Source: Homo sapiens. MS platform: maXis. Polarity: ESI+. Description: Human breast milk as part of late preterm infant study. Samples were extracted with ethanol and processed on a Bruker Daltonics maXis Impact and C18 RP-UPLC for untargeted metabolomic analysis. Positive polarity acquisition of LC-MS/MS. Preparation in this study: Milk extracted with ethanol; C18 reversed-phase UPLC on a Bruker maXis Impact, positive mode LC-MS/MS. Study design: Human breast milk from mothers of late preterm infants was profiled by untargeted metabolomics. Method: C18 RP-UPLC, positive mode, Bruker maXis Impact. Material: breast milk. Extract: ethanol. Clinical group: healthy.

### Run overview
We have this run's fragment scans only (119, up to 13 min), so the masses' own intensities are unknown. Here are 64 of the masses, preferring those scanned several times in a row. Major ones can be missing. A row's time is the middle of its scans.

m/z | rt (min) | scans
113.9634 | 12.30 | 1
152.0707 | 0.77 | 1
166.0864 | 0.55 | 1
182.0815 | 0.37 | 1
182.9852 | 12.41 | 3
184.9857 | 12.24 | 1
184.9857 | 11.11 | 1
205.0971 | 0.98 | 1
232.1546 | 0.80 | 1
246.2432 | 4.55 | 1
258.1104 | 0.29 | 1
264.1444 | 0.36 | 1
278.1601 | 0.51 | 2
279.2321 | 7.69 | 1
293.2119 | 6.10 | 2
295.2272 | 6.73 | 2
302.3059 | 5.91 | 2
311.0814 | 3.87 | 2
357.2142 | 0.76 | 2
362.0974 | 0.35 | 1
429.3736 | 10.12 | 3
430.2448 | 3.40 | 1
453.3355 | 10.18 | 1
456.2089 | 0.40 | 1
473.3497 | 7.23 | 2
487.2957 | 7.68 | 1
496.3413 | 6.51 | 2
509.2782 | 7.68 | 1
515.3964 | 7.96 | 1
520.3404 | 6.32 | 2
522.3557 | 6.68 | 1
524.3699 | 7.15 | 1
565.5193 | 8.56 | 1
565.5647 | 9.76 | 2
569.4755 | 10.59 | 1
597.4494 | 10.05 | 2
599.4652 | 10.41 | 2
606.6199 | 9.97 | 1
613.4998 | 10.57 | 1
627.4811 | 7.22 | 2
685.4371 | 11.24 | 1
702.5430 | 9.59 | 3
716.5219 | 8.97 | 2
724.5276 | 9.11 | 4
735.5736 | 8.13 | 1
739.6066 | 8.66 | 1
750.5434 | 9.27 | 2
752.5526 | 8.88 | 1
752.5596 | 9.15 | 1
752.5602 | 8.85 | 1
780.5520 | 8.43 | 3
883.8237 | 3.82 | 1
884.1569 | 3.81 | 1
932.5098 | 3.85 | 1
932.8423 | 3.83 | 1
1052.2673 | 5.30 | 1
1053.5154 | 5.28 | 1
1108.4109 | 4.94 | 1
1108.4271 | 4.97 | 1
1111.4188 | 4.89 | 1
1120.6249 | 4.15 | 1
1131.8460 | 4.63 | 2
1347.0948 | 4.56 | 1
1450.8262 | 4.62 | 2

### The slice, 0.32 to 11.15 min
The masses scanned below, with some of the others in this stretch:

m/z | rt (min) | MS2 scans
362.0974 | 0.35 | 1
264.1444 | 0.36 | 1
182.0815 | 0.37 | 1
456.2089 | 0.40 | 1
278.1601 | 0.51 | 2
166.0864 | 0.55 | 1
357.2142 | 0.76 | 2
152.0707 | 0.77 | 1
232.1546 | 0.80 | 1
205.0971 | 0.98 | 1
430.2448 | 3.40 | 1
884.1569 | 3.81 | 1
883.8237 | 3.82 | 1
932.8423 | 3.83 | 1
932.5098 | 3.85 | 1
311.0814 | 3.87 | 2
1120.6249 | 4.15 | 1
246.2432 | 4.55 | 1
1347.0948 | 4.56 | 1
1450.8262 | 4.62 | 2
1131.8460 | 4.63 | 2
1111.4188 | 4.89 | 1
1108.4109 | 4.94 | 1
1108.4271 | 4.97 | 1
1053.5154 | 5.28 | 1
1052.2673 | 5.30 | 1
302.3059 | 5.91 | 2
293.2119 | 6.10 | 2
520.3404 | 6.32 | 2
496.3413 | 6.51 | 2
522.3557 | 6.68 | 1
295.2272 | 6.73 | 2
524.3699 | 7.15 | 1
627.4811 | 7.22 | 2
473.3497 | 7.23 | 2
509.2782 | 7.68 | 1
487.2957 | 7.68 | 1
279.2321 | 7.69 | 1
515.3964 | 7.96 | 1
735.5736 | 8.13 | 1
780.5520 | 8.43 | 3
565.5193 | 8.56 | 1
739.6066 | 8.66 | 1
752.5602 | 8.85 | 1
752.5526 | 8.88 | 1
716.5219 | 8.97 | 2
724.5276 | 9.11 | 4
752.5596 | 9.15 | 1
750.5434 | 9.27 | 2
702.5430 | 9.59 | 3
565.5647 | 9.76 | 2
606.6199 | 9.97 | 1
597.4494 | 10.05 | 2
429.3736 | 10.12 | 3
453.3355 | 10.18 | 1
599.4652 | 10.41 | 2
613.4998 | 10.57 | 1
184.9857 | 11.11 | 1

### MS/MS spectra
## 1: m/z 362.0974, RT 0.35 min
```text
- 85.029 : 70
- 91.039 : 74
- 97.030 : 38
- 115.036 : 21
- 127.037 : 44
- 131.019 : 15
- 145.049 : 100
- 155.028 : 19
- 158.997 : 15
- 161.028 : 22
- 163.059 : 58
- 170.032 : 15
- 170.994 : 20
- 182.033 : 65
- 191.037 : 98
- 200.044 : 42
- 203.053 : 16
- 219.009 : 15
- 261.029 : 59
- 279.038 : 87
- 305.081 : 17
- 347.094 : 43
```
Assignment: Mass differences fit C6H10O5 to 200.044, C6H12O6 to 182.033. Small ions: 91.039 C3H7O3+, 85.029 C4H5O2+.

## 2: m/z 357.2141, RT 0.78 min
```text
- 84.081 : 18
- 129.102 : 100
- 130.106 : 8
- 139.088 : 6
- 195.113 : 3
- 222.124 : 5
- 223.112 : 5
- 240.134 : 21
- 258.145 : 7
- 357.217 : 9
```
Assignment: Composition C16H29N4O5+; not identified further. Confidence 0.97.
Ranked candidates:
  Glu-Lys-Val, CC(C)C(NC(=O)C(CCCCN)NC(=O)C(N)CCC(=O)O)C(=O)O as [M+H-H2O]+, p=17%
  CC(C)C(NC(=O)C(CCCCN)NC(=O)C1CCC(=O)N1)C(=O)O as [M+H]+ (in silico), p=11%
  none of these, p=72%
Assigned peaks:
  m/z 84.081 C5H10N+
  m/z 129.102 C6H13N2O+
  m/z 222.124 C11H16N3O2+
  m/z 240.134 C11H18N3O3+
  m/z 258.145 C11H20N3O4+
  m/z 357.217 precursor

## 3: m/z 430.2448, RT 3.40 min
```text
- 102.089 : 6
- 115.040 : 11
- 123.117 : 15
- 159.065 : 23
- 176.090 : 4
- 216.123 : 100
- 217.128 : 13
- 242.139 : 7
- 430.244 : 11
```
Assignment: [M+H]+ of C21H35NO8, probably COC(=O)CCC(=O)OCCN1C(C)(C)CC(OC(=O)CCC(=O)OC)CC1(C)C. Confidence 0.78. Class: Carboxylic acids and derivatives.
Ranked candidates for C21H35NO8 [M+H]+:
  COC(=O)CCC(=O)OCCN1C(C)(C)CC(OC(=O)CCC(=O)OC)CC1(C)C, p=78%
  none of these, p=22%
Assigned peaks:
  m/z 115.040 C5H7O3+ from *C(=O)CCC(=O)OC
  m/z 123.117 C9H15+
  m/z 159.065 C7H11O4+ from *CCOC(=O)CCC(=O)OC
  m/z 216.123 C10H18NO4+
  m/z 242.139 C12H20NO4+
  m/z 430.244 precursor

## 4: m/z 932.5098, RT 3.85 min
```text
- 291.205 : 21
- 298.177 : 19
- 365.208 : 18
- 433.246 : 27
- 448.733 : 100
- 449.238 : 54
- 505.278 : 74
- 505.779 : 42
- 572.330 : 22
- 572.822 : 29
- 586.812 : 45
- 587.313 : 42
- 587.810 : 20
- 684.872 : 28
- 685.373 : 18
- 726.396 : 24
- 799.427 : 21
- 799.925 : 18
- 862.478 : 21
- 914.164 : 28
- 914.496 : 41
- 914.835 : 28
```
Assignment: Mass differences fit H2O to 914.496.

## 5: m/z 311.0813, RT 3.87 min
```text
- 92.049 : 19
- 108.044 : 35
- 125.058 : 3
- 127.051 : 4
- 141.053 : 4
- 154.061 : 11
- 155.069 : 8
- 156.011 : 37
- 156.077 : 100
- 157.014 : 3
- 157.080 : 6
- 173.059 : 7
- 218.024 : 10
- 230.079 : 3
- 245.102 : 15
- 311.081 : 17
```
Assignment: [M+H]+ of C12H14N4O4S, probably Sulfadimethoxine, COc1cc(NS(=O)(=O)c2ccc(N)cc2)nc(OC)n1. Confidence 0.79. Class: Benzene and substituted derivatives.
Ranked candidates for C12H14N4O4S [M+H]+:
  Sulfadimethoxine, COc1cc(NS(=O)(=O)c2ccc(N)cc2)nc(OC)n1, p=79%
  sulphamoprine, COc1cc(OC)nc(NS(=O)(=O)c2ccc(N)cc2)n1, p=9%
  Sulfadoxine, COc1ncnc(NS(=O)(=O)c2ccc(N)cc2)c1OC, p=5%
  none of these, p=7%
Assigned peaks:
  m/z 92.049 C6H6N+ from *c1ccc(N)cc1
  m/z 108.044 C6H6NO+
  m/z 127.051 C5H7N2O2+
  m/z 154.061 C6H8N3O2+ from *Nc1cc(OC)nc(OC)n1
  m/z 156.011 C6H6NO2S+ from *S(=O)(=O)c1ccc(N)cc1
  m/z 156.077 C6H10N3O2+ from *Nc1cc(OC)nc(OC)n1
  m/z 245.102 C12H13N4O2+
  m/z 311.081 precursor

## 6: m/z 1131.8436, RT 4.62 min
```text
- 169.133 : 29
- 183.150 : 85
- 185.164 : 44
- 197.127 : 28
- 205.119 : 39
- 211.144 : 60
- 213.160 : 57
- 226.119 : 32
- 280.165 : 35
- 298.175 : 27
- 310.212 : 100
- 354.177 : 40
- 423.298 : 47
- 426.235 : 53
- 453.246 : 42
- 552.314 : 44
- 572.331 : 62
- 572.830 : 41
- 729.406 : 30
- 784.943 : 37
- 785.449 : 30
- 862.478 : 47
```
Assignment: Small ions: 169.133 C9H17N2O+.

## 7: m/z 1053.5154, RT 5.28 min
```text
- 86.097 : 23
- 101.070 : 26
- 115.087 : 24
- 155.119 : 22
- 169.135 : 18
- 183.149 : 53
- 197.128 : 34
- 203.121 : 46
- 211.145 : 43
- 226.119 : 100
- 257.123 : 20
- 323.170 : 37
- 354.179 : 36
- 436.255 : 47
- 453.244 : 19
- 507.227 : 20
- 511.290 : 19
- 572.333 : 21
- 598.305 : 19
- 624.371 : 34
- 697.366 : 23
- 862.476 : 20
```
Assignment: Small ions: 115.087 C5H11N2O+, 86.097 C5H12N+. Commonly read as 86.097 (leucine or isoleucine immonium), though other structures fit.

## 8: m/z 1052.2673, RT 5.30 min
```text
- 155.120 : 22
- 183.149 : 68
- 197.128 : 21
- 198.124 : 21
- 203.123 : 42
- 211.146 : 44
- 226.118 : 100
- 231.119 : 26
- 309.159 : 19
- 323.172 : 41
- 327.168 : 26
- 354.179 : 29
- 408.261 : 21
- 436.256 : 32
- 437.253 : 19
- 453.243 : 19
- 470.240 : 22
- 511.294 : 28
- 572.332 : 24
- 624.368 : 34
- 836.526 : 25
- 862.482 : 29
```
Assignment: Unassigned.

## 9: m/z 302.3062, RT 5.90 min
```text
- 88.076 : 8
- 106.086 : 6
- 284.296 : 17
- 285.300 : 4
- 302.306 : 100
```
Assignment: Composition C18H40NO2+; not identified further. Confidence 1.00. Class: Fatty Acyls.
Assigned peaks:
  m/z 284.296 C18H38NO+
  m/z 302.306 precursor

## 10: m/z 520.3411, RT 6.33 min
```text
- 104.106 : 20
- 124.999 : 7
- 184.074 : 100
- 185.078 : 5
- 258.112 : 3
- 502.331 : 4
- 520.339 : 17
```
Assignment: Level 3: LPC 18:2 | C26H50NO7P | [M+H]+.
Assigned peaks:
  m/z 104.106 C5H14NO+
  m/z 124.999 C2H6O4P+
  m/z 184.074 C5H15NO4P+
  m/z 520.339 precursor

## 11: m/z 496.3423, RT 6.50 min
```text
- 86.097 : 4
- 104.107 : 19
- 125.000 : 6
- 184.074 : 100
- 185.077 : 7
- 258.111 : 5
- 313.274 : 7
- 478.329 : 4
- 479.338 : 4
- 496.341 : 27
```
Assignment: Lipid: LPC 16:0 (C24H50NO7P, [M+H]+).
Assigned peaks:
  m/z 104.107 C5H14NO+
  m/z 125.000 C2H6O4P+
  m/z 184.074 C5H15NO4P+
  m/z 258.111 C8H21NO6P+
  m/z 313.274 C19H37O3+
  m/z 478.329 C24H49NO6P+
  m/z 496.341 precursor

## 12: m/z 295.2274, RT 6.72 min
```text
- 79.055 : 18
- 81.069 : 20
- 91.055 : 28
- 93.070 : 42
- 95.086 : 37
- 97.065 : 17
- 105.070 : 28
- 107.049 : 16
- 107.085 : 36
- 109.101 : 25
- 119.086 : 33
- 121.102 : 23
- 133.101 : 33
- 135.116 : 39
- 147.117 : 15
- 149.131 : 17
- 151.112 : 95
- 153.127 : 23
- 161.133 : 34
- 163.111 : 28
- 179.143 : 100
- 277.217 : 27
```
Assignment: Ion C18H31O3+, likely [M+H]+ of C18H30O3; structure open. Confidence 0.82.
Assigned peaks:
  m/z 79.055 C6H7+
  m/z 81.069 C6H9+
  m/z 91.055 C7H7+
  m/z 93.070 C7H9+
  m/z 95.086 C7H11+
  m/z 97.065 C6H9O+
  m/z 105.070 C8H9+
  m/z 107.049 C7H7O+
  m/z 107.085 C8H11+
  m/z 109.101 C8H13+
  m/z 119.086 C9H11+
  m/z 133.101 C10H13+
  m/z 147.117 C11H15+
  m/z 151.112 C10H15O+
  m/z 153.127 C10H17O+
  m/z 161.133 C12H17+
  m/z 163.111 C11H15O+
  m/z 179.143 C12H19O+
  m/z 277.217 C18H29O2+

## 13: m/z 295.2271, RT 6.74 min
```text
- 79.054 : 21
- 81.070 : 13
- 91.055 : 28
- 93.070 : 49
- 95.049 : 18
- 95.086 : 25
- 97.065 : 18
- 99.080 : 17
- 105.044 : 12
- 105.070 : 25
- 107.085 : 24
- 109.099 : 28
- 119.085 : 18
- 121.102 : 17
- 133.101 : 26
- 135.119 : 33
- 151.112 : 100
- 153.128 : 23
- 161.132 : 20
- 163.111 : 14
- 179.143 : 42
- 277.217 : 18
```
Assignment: Ion C18H31O3+, likely [M+H]+ of C18H30O3; structure open. Confidence 0.72.
Assigned peaks:
  m/z 79.054 C6H7+
  m/z 81.070 C6H9+
  m/z 91.055 C7H7+
  m/z 93.070 C7H9+
  m/z 95.049 C6H7O+
  m/z 95.086 C7H11+
  m/z 97.065 C6H9O+
  m/z 99.080 C6H11O+
  m/z 105.070 C8H9+
  m/z 107.085 C8H11+
  m/z 119.085 C9H11+
  m/z 121.102 C9H13+
  m/z 133.101 C10H13+
  m/z 151.112 C10H15O+
  m/z 161.132 C12H17+
  m/z 163.111 C11H15O+
  m/z 179.143 C12H19O+

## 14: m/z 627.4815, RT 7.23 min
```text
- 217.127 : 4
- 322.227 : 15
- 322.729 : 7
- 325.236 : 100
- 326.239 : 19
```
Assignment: Composition C34H68NaO8+; not identified further. Confidence 0.99. Class: Glycerolipids.
Assigned peaks:
  m/z 325.236 C17H34NaO4+

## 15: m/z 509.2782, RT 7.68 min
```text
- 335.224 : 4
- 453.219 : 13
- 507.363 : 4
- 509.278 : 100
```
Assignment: Composition C29H43NaO4P+; not identified further. This ion alone may not settle the call.

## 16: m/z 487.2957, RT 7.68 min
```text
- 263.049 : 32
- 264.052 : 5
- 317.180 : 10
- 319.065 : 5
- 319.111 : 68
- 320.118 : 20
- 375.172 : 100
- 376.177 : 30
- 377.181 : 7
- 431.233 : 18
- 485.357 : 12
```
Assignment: [M+H]+ of C29H43O4P; best candidate, uncertain: CC(C)(C)c1cc2c(c(C(C)(C)C)c1)OP(=O)(O)Oc1c(cc(C(C)(C)C)cc1C(C)(C)C)C2.

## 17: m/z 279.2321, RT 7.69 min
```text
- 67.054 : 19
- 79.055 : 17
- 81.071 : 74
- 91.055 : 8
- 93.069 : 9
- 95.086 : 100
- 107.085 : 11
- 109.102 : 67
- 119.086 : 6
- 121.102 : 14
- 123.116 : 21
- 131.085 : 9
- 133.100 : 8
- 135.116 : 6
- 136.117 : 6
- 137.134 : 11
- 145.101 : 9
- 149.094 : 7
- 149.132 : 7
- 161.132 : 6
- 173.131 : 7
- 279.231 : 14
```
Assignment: Probably FA 18:3, C18H30O2, as [M+H]+. Confidence 0.81.
Assigned peaks:
  m/z 67.054 C5H7+
  m/z 79.055 C6H7+
  m/z 81.071 C6H9+
  m/z 91.055 C7H7+
  m/z 93.069 C7H9+
  m/z 95.086 C7H11+
  m/z 107.085 C8H11+
  m/z 109.102 C8H13+
  m/z 119.086 C9H11+
  m/z 123.116 C9H15+
  m/z 131.085 C10H11+
  m/z 133.100 C10H13+
  m/z 145.101 C11H13+
  m/z 149.132 C11H17+
  m/z 161.132 C12H17+
  m/z 279.231 precursor

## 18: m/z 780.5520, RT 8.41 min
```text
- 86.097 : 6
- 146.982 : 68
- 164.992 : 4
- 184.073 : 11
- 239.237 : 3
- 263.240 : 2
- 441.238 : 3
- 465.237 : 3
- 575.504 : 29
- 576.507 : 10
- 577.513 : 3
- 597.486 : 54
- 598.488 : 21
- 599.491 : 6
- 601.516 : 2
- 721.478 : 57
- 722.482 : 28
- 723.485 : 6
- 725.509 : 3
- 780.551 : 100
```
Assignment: Tentatively the lipid PC 34:2 (C42H80NO8P, [M+Na]+). Confidence 0.61.
Assigned peaks:
  m/z 86.097 C5H12N+
  m/z 146.982 C2H5NaO4P+
  m/z 164.992 C2H7NaO5P+
  m/z 441.238 C21H39NaO6P+
  m/z 465.237 C23H39NaO6P+
  m/z 575.504 C37H67O4+
  m/z 721.478 C39H71NaO8P+
  m/z 780.551 precursor

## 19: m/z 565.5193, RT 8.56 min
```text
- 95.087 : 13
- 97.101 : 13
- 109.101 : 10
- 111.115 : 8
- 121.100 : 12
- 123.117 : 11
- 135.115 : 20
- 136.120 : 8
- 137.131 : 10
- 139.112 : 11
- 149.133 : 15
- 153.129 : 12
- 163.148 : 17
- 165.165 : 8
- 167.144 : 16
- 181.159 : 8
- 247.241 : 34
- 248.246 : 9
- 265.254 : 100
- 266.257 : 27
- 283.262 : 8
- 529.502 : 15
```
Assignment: Composition C36H69O4+; not identified further.

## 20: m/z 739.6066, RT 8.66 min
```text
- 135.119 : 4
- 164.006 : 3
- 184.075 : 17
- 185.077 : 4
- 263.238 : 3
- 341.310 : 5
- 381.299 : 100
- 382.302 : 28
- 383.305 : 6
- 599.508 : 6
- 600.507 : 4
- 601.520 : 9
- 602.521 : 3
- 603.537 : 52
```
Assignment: Ion formula probably C42H84NaO8+. This spectrum alone may not be enough to confirm it. Confidence 0.66.
Assigned peaks:
  m/z 601.520 C39H69O4+

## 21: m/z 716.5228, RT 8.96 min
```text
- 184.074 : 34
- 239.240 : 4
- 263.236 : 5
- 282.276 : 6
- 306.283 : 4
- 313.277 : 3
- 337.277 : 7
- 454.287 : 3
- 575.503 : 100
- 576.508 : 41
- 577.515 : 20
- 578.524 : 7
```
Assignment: Composition C39H75NO8P+; not identified further. Confidence 1.00. Class: Glycerophospholipids.
Assigned peaks:
  m/z 184.074 C5H15NO4P+
  m/z 263.236 C18H31O+
  m/z 575.503 C37H67O4+

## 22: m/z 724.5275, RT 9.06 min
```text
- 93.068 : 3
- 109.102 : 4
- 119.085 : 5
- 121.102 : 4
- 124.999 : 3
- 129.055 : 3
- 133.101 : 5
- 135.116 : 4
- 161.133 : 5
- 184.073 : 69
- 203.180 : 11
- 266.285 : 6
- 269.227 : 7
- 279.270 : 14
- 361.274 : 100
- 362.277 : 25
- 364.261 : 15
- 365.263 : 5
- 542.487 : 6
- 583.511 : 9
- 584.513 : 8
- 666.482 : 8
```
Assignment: Composition C41H75NO7P+; not identified further. Confidence 0.99. Class: Glycerophospholipids.
Assigned peaks:
  m/z 119.085 C9H11+
  m/z 121.102 C9H13+
  m/z 133.101 C10H13+
  m/z 161.133 C12H17+
  m/z 184.073 C5H15NO4P+
  m/z 203.180 C15H23+
  m/z 361.274 C23H37O3+
  m/z 364.261 C18H39NO4P+

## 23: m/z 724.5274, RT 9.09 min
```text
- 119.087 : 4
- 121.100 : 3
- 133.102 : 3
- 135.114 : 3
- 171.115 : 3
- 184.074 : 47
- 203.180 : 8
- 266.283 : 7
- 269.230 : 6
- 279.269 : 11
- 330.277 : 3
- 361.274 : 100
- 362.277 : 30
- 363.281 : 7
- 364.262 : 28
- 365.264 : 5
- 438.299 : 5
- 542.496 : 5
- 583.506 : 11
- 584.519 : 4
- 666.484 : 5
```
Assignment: Composition C41H75NO7P+; not identified further. Confidence 0.99. Class: Glycerophospholipids.
Assigned peaks:
  m/z 184.074 C5H15NO4P+
  m/z 279.269 C19H35O+
  m/z 361.274 C23H37O3+
  m/z 364.262 C18H39NO4P+
  m/z 438.299 C21H45NO6P+
  m/z 583.506 C39H67O3+
  m/z 666.484 C38H69NO6P+

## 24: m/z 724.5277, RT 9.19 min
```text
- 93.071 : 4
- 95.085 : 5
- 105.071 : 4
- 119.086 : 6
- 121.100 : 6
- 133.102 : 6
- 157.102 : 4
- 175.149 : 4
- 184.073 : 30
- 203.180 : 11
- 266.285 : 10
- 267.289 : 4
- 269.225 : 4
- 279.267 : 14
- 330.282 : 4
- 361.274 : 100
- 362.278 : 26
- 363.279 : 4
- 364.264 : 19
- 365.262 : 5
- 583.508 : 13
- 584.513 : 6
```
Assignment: Composition C41H75NO7P+; not identified further. Confidence 1.00. Class: Glycerophospholipids.
Assigned peaks:
  m/z 95.085 C7H11+
  m/z 119.086 C9H11+
  m/z 121.100 C9H13+
  m/z 133.102 C10H13+
  m/z 184.073 C5H15NO4P+
  m/z 203.180 C15H23+
  m/z 266.285 C18H36N+
  m/z 361.274 C23H37O3+
  m/z 364.264 C25H34NO+
  m/z 583.508 C39H67O3+

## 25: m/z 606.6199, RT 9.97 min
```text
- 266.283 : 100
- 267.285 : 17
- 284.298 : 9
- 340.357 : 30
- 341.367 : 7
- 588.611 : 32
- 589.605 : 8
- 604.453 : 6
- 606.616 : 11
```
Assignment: Ion C40H80NO2+, likely [M+H]+ of C40H79NO2; structure open. This scan alone may not settle the call. Confidence 0.78.
Ranked candidates for C40H79NO2 [M+H]+:
  N-[(E,2S,3R)-3-hydroxyoctadec-4-en-2-yl]docosanamide, CCCCCCCCCCCCCC=CC(O)C(C)NC(=O)CCCCCCCCCCCCCCCCCCCCC, p=25%
  none of these, p=75%
Assigned peaks:
  m/z 266.283 C18H36N+
  m/z 340.357 C22H46NO+
  m/z 606.616 precursor

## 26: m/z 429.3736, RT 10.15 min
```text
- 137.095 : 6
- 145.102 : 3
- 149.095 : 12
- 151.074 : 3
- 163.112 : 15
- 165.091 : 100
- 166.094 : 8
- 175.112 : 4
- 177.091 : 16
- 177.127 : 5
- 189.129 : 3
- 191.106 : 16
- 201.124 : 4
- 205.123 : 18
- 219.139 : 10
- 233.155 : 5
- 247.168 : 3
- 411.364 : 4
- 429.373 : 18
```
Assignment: Ion C29H49O2+, likely [M+H]+ of C29H48O2; structure open. Confidence 0.72. Class: Prenol lipids.
Assigned peaks:
  m/z 137.095 C9H13O+
  m/z 149.095 C10H13O+
  m/z 163.112 C11H15O+
  m/z 165.091 C10H13O2+
  m/z 175.112 C12H15O+
  m/z 177.091 C11H13O2+
  m/z 177.127 C12H17O+
  m/z 191.106 C12H15O2+
  m/z 219.139 C14H19O2+
  m/z 429.373 precursor

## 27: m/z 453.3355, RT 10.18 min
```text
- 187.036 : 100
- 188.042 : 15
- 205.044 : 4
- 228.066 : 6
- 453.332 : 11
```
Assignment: Ion formula probably C28H46NaO3+. Confidence 0.58.
Ranked candidates for C28H46O3 [M+Na]+:
  Cc1c(O)cc2c(c1C=O)OC(C)(CCCC(C)CCCC(C)CCCC(C)C)CC2, p=11%
  Cc1cc(O)c(C=O)c2c1OC(C)(CCCC(C)CCCC(C)CCCC(C)C)CC2, p=10%
  CC(=O)c1c(O)ccc2c1OC(C)(CCCC(C)CCCC(C)CCCC(C)C)CC2, p=6%
  CC(=O)c1cc2c(cc1O)OC(C)(CCCC(C)CCCC(C)CCCC(C)C)CC2, p=4%
  none of these, p=69%
Assigned peaks:
  m/z 187.036 C9H8NaO3+
  m/z 453.332 precursor

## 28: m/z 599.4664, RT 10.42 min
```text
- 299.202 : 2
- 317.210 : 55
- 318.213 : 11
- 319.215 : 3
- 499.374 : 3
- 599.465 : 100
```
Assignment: Ion C36H64NaO5+, likely [M+Na]+ of C36H64O5; structure open. Confidence 0.74. Class: Fatty Acyls.
Assigned peaks:
  m/z 317.210 C20H29O3+
  m/z 499.374 C30H52NaO4+
  m/z 599.465 precursor

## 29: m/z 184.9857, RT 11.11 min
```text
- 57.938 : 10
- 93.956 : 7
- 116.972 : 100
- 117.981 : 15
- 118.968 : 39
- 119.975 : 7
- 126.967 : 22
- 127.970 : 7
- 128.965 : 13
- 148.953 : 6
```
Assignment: Reads as inorganic or metal-containing ion. Confidence 0.80.

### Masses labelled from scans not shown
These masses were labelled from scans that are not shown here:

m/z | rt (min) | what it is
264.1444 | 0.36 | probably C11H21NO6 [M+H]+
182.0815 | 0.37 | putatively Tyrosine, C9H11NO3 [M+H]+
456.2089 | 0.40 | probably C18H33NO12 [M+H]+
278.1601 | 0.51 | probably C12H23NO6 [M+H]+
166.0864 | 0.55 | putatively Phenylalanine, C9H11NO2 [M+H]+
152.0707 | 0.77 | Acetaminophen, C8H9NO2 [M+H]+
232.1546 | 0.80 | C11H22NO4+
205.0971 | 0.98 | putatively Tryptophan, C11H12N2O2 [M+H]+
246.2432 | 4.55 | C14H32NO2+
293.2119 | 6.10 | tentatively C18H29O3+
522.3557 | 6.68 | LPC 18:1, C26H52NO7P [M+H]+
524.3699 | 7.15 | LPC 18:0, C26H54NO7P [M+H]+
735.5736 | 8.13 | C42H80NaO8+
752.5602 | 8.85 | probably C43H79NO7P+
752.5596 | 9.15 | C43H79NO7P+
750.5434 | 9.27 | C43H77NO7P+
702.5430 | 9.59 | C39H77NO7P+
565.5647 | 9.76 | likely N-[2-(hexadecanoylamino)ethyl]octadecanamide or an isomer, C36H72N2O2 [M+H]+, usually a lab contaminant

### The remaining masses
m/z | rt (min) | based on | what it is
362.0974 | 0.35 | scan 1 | unknown
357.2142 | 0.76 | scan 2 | C16H29N4O5+
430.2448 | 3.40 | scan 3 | likely COC(=O)CCC(=O)OCCN1C(C)(C)CC(OC(=O)CCC(=O)OC)CC1(C)C, C21H35NO8 [M+H]+, usually a lab contaminant
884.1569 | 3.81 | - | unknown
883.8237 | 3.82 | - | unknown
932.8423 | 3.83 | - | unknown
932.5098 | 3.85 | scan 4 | unknown
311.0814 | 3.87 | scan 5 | likely Sulfadimethoxine, C12H14N4O4S [M+H]+, often an added standard
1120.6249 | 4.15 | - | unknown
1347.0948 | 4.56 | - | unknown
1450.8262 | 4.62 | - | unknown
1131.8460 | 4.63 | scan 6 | unknown
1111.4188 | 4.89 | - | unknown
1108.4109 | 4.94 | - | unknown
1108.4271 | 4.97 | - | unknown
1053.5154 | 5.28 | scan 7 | unknown
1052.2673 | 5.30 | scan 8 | unknown
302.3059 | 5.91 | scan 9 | C18H40NO2+
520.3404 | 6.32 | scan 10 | LPC 18:2, C26H50NO7P [M+H]+
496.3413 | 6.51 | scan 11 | LPC 16:0, C24H50NO7P [M+H]+
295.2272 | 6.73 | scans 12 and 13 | probably C18H30O3 [M+H]+
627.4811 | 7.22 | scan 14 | C34H68NaO8+
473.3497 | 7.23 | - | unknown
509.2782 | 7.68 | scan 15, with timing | probably [M+Na]+ of the molecule that gives 487.2957 (C29H43O4P), usually a lab contaminant
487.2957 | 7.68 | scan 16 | tentatively CC(C)(C)c1cc2c(c(C(C)(C)C)c1)OP(=O)(O)Oc1c(cc(C(C)(C)C)cc1C(C)(C)C)C2, C29H43O4P [M+H]+, usually a lab contaminant
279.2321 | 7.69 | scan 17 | likely FA 18:3, C18H30O2 [M+H]+
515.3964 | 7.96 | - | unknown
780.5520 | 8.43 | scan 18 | tentatively PC 34:2, C42H80NO8P [M+Na]+
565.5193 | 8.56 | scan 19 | probably C36H69O4+
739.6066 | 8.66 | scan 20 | tentatively C42H84NaO8+
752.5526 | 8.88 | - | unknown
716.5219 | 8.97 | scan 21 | C39H75NO8P+
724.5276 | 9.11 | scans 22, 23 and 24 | C41H75NO7P+
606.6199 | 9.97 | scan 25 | probably C40H79NO2 [M+H]+
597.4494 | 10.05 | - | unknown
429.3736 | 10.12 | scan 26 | probably C29H48O2 [M+H]+
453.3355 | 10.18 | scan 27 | tentatively C28H46NaO3+
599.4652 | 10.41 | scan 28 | probably C36H64O5 [M+Na]+
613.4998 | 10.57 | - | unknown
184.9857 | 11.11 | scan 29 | probably an inorganic or metal-containing ion

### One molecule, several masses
- At 7.68 min, 2 masses probably come from one molecule, tentatively CC(C)(C)c1cc2c(c(C(C)(C)C)c1)OP(=O)(O)Oc1c(cc(C(C)(C)C)cc1C(C)(C)C)C2 (C29H43O4P), usually a lab contaminant: 487.2957 [M+H]+ and 509.2782 [M+Na]+.